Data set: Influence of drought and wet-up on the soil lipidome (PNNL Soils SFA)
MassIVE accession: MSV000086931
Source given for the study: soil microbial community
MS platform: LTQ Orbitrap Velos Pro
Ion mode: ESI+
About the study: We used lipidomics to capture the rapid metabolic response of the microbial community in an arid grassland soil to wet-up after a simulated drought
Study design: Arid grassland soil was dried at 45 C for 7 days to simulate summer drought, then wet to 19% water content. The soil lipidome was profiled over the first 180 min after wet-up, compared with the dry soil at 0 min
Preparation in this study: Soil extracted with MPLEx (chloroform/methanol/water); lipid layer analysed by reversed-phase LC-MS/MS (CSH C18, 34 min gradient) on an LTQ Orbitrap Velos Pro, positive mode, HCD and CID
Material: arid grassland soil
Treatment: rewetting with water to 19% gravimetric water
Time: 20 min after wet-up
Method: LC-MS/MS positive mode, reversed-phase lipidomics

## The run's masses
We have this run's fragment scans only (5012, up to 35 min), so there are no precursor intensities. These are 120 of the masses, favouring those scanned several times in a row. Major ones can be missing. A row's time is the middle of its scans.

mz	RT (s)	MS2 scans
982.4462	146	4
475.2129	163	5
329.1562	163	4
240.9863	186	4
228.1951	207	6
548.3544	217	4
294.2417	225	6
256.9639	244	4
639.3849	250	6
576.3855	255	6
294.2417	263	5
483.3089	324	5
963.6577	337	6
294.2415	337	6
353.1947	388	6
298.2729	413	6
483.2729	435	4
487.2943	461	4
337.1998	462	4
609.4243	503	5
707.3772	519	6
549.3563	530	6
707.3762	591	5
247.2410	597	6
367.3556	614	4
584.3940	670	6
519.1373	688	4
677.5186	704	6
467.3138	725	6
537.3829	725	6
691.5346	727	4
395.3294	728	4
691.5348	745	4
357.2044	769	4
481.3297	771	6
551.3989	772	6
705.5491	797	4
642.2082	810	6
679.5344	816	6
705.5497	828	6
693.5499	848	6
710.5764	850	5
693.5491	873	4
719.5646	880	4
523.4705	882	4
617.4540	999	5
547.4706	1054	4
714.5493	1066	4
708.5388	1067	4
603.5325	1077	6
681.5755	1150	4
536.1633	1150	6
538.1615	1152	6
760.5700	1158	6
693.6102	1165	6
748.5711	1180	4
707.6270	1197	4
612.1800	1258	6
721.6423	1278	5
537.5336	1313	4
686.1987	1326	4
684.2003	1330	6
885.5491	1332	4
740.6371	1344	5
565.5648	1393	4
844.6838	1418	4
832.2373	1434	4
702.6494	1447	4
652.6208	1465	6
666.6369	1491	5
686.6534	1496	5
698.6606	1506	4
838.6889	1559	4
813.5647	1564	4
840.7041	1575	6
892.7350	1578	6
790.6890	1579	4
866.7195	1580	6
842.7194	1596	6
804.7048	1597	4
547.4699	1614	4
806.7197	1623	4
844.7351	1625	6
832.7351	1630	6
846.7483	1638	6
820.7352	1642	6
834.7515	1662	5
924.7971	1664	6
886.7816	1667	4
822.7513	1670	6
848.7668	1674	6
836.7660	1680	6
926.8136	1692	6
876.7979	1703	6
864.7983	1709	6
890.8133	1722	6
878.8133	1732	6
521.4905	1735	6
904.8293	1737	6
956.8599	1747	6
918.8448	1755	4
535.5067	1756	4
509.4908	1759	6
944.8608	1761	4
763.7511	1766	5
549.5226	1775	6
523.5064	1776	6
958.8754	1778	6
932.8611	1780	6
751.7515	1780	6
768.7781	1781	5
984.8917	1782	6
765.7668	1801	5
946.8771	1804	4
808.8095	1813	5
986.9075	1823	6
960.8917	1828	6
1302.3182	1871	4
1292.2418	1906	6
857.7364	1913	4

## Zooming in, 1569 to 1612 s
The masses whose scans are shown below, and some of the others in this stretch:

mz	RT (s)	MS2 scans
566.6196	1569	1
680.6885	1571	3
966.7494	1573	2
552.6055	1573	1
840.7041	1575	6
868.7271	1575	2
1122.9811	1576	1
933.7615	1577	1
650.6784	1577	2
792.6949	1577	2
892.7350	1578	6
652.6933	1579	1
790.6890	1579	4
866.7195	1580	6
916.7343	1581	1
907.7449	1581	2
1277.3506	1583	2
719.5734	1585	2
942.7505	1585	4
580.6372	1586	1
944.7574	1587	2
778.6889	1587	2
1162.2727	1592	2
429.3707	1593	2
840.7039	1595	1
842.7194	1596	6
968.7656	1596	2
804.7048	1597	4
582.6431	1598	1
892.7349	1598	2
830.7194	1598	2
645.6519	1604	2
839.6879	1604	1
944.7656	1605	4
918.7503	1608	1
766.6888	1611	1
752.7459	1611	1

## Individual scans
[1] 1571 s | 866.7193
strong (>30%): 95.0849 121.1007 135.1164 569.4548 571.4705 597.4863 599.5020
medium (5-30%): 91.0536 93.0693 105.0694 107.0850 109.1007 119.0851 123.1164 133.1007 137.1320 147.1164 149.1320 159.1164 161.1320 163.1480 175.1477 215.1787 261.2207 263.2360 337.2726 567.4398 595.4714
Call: triacylglycerol; TG 52:7; C55H92O6; [M+NH4]+. Only the total of carbons and double bonds is known.
Peaks:
- 91.0536 C7H7+
- 93.0693 C7H9+
- 95.0849 C7H11+
- 105.0694 C8H9+
- 107.0850 C8H11+
- 109.1007 C8H13+
- 119.0851 C9H11+
- 121.1007 C9H13+
- 123.1164 C9H15+
- 133.1007 C10H13+
- 135.1164 C10H15+
- 137.1320 C10H17+
- 147.1164 C11H15+
- 149.1320 C11H17+
- 159.1164 C12H15+
- 161.1320 C12H17+
- 163.1480 C12H19+
- 175.1477 C13H19+
- 215.1787 C16H23+
- 261.2207 C18H29O+
- 263.2360 C18H31O+
- 337.2726 C21H37O3+
- 567.4398 C37H59O4+
- 569.4548 C37H61O4+
- 571.4705 C37H63O4+
- 595.4714 C39H63O4+
- 597.4863 C39H65O4+
- 599.5020 C39H67O4+

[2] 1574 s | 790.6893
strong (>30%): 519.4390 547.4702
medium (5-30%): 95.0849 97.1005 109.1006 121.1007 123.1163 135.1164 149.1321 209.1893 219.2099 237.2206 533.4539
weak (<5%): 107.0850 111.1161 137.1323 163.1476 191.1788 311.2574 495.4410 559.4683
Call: Level 3: TG 46:3 | C49H88O6 | [M+NH4]+.
Peaks:
- 95.0849 C7H11+
- 97.1005 C7H13+
- 109.1006 C8H13+
- 121.1007 C9H13+
- 123.1163 C9H15+
- 135.1164 C10H15+
- 149.1321 C11H17+
- 209.1893 C14H25O+
- 219.2099 C16H27+
- 237.2206 C16H29O+
- 519.4390 C33H59O4+
- 533.4539 C34H61O4+
- 547.4702 C35H63O4+

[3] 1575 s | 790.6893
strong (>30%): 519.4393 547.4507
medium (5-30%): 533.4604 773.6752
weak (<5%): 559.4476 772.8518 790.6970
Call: C49H92NO6+; most likely C49H88O6 as [M+NH4]+. No structure assigned. Estimated probability 0.96. Class: Glycerolipids.
Peaks:
- 519.4393 C33H59O4+
- 790.6970 C49H92NO6+ precursor

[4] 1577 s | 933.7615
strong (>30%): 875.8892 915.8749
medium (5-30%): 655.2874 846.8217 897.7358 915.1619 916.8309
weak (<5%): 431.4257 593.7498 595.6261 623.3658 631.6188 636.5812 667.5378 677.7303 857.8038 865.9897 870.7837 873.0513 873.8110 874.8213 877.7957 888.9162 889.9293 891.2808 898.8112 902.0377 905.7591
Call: Best ion formula, uncertain: C59H101N2O6+. This ion alone may not settle the call.

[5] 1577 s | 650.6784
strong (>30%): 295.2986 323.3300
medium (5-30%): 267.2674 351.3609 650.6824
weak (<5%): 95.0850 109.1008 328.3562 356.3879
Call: Best ion formula, uncertain: C43H88NO2+. Estimated probability 0.68.
Peaks:
- 267.2674 C18H35O+
- 295.2986 C20H39O+
- 323.3300 C22H43O+
- 351.3609 C24H47O+
- 650.6824 C43H88NO2+ precursor

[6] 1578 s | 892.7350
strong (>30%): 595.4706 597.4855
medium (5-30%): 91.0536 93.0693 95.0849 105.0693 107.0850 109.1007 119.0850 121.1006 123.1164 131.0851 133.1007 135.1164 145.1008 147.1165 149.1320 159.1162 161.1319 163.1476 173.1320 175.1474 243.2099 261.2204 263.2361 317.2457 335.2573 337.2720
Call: [M+NH4]+ of TG 54:8, C57H94O6 (rule-based lipid annotation).
Peaks:
- 91.0536 C7H7+
- 93.0693 C7H9+
- 95.0849 C7H11+
- 105.0693 C8H9+
- 107.0850 C8H11+
- 109.1007 C8H13+
- 119.0850 C9H11+
- 121.1006 C9H13+
- 123.1164 C9H15+
- 131.0851 C10H11+
- 133.1007 C10H13+
- 135.1164 C10H15+
- 145.1008 C11H13+
- 147.1165 C11H15+
- 149.1320 C11H17+
- 159.1162 C12H15+
- 161.1319 C12H17+
- 163.1476 C12H19+
- 173.1320 C13H17+
- 175.1474 C13H19+
- 243.2099 C18H27+
- 261.2204 C18H29O+
- 263.2361 C18H31O+
- 317.2457 C21H33O2+
- 335.2573 C21H35O3+
- 337.2720 C21H37O3+
- 595.4706 C39H63O4+
- 597.4855 C39H65O4+

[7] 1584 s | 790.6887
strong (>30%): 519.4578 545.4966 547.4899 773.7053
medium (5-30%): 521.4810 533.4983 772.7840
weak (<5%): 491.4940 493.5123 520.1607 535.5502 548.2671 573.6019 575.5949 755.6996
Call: C49H92NO6+; most likely C49H88O6 as [M+NH4]+. No structure assigned. Estimated probability 0.92. Class: Glycerolipids. A better scan would help confirm this.
Peaks:
- 519.4578 C30H63O6+
- 547.4899 C32H67O6+

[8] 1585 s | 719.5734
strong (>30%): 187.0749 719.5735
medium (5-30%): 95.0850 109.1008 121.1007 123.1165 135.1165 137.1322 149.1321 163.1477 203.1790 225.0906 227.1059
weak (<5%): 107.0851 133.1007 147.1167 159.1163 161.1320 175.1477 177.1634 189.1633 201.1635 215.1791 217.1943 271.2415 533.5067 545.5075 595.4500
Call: C51H75O2+; most likely C51H74O2 as [M+H]+. No structure assigned. Estimated probability 0.75. Class: Prenol lipids.
Ranked candidates for C51H74O2 [M+H]+:
- CC(C)=CCCC(C)=CCCC(C)=CCCC(C)=CCCC(C)=CCCC(C)=CCCC(C)=CCCC(C)CCC1=C(C)C(=O)c2ccccc2C1=O (29%)
- not listed (71%)
Peaks:
- 95.0850 C7H11+
- 107.0851 C8H11+
- 109.1008 C8H13+
- 121.1007 C9H13+
- 123.1165 C9H15+
- 133.1007 C10H13+
- 135.1165 C10H15+
- 137.1322 C10H17+
- 147.1167 C11H15+
- 149.1321 C11H17+
- 159.1163 C12H15+
- 161.1320 C12H17+
- 163.1477 C12H19+
- 175.1477 C13H19+
- 177.1634 C13H21+
- 187.0749 C12H11O2+
- 189.1633 C14H21+
- 201.1635 C15H21+
- 203.1790 C15H23+
- 215.1791 C16H23+
- 217.1943 C16H25+
- 225.0906 C15H13O2+
- 227.1059 C15H15O2+
- 271.2415 C20H31+
- 533.5067 C39H65+
- 545.5075 C40H65+
- 595.4500 C42H59O2+
- 719.5735 C51H75O2+ precursor

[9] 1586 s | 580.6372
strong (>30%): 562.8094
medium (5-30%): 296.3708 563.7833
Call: Reads as inorganic or metal-containing ion. A better scan would help confirm this. Estimated probability 0.78.

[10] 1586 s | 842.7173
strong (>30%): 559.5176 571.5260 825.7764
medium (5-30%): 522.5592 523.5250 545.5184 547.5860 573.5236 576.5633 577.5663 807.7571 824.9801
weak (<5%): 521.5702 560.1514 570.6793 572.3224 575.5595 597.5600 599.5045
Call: Best ion formula, uncertain: C53H96NO6+. A better scan would help confirm this. Estimated probability 0.88.
Peaks:
- 522.5592 C35H72NO+
- 571.5260 C35H71O5+
- 573.5236 C38H69O3+
- 577.5663 C42H73+

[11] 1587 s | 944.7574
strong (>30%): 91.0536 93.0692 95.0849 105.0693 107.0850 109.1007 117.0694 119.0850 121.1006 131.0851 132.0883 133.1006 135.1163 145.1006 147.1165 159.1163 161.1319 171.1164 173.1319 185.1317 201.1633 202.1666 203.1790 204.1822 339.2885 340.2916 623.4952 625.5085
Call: Fragments with one fitting formula: 173.1319 C13H17+, 171.1164 C13H15+, 161.1319 C12H17+, 159.1163 C12H15+, 147.1165 C11H15+, 145.1006 C11H13+, 135.1163 C10H15+, 133.1006 C10H13+, 131.0851 C10H11+, 121.1006 C9H13+, 119.0850 C9H11+, 117.0694 C9H9+, 109.1007 C8H13+, 107.0850 C8H11+, 105.0693 C8H9+, 95.0849 C7H11+, 93.0692 C7H9+, 91.0536 C7H7+. Possible markers: 91.0536 (benzyl or tropylium).

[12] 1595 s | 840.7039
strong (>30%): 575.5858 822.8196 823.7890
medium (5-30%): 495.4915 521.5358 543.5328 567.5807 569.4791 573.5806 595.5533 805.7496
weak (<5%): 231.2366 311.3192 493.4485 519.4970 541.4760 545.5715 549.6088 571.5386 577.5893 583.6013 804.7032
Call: Best ion formula, uncertain: C53H94NO6+.

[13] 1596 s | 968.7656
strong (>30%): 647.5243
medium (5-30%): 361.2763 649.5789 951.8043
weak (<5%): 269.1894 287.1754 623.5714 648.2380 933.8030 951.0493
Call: Ion formula C63H102NO6+; adduct and structure open. A better scan would help confirm this. Estimated probability 0.91.
Peaks:
- 269.1894 C19H25O+
- 361.2763 C26H35N+•
- 647.5243 C40H71O6+

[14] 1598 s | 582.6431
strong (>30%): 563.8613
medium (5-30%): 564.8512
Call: Reads as inorganic or metal-containing ion. A better scan would help confirm this. Estimated probability 0.78.

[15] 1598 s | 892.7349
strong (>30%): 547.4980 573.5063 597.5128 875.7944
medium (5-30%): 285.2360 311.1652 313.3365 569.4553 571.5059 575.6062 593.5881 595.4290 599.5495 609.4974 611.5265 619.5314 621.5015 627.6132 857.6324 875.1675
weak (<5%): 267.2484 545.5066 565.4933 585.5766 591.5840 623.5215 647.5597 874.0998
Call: Best ion formula, uncertain: C57H98NO6+.

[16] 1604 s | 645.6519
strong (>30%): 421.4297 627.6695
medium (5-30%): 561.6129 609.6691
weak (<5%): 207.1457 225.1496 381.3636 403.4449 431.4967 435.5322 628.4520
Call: Ion formula C44H85O2+; adduct and structure open. A better scan would help confirm this. Some main peaks are unassigned, so the spectrum may be mixed.

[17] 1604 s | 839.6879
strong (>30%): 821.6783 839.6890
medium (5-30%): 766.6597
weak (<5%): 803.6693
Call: Best ion formula, uncertain: C57H91O4+. Estimated probability 0.68. Class: Prenol lipids.
Peaks:
- 766.6597 C54H86O2+•
- 821.6783 C57H89O3+
- 839.6890 C57H91O4+ precursor

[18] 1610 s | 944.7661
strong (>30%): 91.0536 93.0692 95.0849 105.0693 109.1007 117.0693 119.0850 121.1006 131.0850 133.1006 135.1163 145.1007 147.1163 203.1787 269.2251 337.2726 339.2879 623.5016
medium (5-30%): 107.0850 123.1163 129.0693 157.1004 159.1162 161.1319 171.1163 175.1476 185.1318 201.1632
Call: Best ion formula, uncertain: C61H102NO6+.
Peaks:
- 91.0536 C7H7+
- 93.0692 C7H9+
- 95.0849 C7H11+
- 105.0693 C8H9+
- 107.0850 C8H11+
- 109.1007 C8H13+
- 117.0693 C9H9+
- 119.0850 C9H11+
- 121.1006 C9H13+
- 123.1163 C9H15+
- 129.0693 C10H9+
- 131.0850 C10H11+
- 133.1006 C10H13+
- 135.1163 C10H15+
- 145.1007 C11H13+
- 147.1163 C11H15+
- 157.1004 C12H13+
- 159.1162 C12H15+
- 161.1319 C12H17+
- 171.1163 C13H15+
- 175.1476 C13H19+
- 185.1318 C14H17+
- 201.1632 C15H21+
- 203.1787 C15H23+
- 269.2251 C20H29+
- 337.2726 C21H37O3+
- 339.2879 C21H39O3+
- 623.5016 C41H67O4+

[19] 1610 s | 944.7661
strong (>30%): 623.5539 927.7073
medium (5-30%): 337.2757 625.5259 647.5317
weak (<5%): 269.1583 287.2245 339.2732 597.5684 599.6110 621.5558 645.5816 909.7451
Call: Ion formula C61H102NO6+; adduct and structure open. Estimated probability 1.00. Class: Glycerolipids.
Peaks:
- 623.5539 C46H71+

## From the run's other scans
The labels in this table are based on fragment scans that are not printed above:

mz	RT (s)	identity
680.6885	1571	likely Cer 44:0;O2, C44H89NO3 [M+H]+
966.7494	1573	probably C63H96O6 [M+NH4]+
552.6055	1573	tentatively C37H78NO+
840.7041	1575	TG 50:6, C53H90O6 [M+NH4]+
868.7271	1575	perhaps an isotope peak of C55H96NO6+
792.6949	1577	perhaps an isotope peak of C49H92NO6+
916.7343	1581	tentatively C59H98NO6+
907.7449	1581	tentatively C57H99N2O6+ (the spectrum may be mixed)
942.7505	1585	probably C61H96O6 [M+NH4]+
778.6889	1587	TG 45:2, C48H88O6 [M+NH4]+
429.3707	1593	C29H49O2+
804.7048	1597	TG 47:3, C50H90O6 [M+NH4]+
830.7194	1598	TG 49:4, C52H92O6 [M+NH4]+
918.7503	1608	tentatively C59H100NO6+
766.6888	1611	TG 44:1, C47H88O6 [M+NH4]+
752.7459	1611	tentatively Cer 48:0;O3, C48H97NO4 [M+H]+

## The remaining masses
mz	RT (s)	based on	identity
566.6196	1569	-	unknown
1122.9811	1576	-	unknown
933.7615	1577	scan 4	tentatively C59H101N2O6+
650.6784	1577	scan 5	tentatively C43H88NO2+
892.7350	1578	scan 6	TG 54:8, C57H94O6 [M+NH4]+
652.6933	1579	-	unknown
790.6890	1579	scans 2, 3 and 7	TG 46:3, C49H88O6 [M+NH4]+
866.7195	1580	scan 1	TG 52:7, C55H92O6 [M+NH4]+
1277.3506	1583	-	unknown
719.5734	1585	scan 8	probably C51H74O2 [M+H]+
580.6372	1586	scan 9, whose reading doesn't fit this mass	unknown
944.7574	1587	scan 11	unknown
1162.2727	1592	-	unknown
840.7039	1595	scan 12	tentatively C53H94NO6+
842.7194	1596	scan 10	tentatively C53H96NO6+
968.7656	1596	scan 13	probably C63H102NO6+
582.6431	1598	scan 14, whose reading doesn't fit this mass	unknown
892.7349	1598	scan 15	tentatively C57H98NO6+
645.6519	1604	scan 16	probably C44H85O2+ (the spectrum may be mixed)
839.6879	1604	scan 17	tentatively C57H91O4+
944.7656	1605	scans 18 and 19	tentatively C61H102NO6+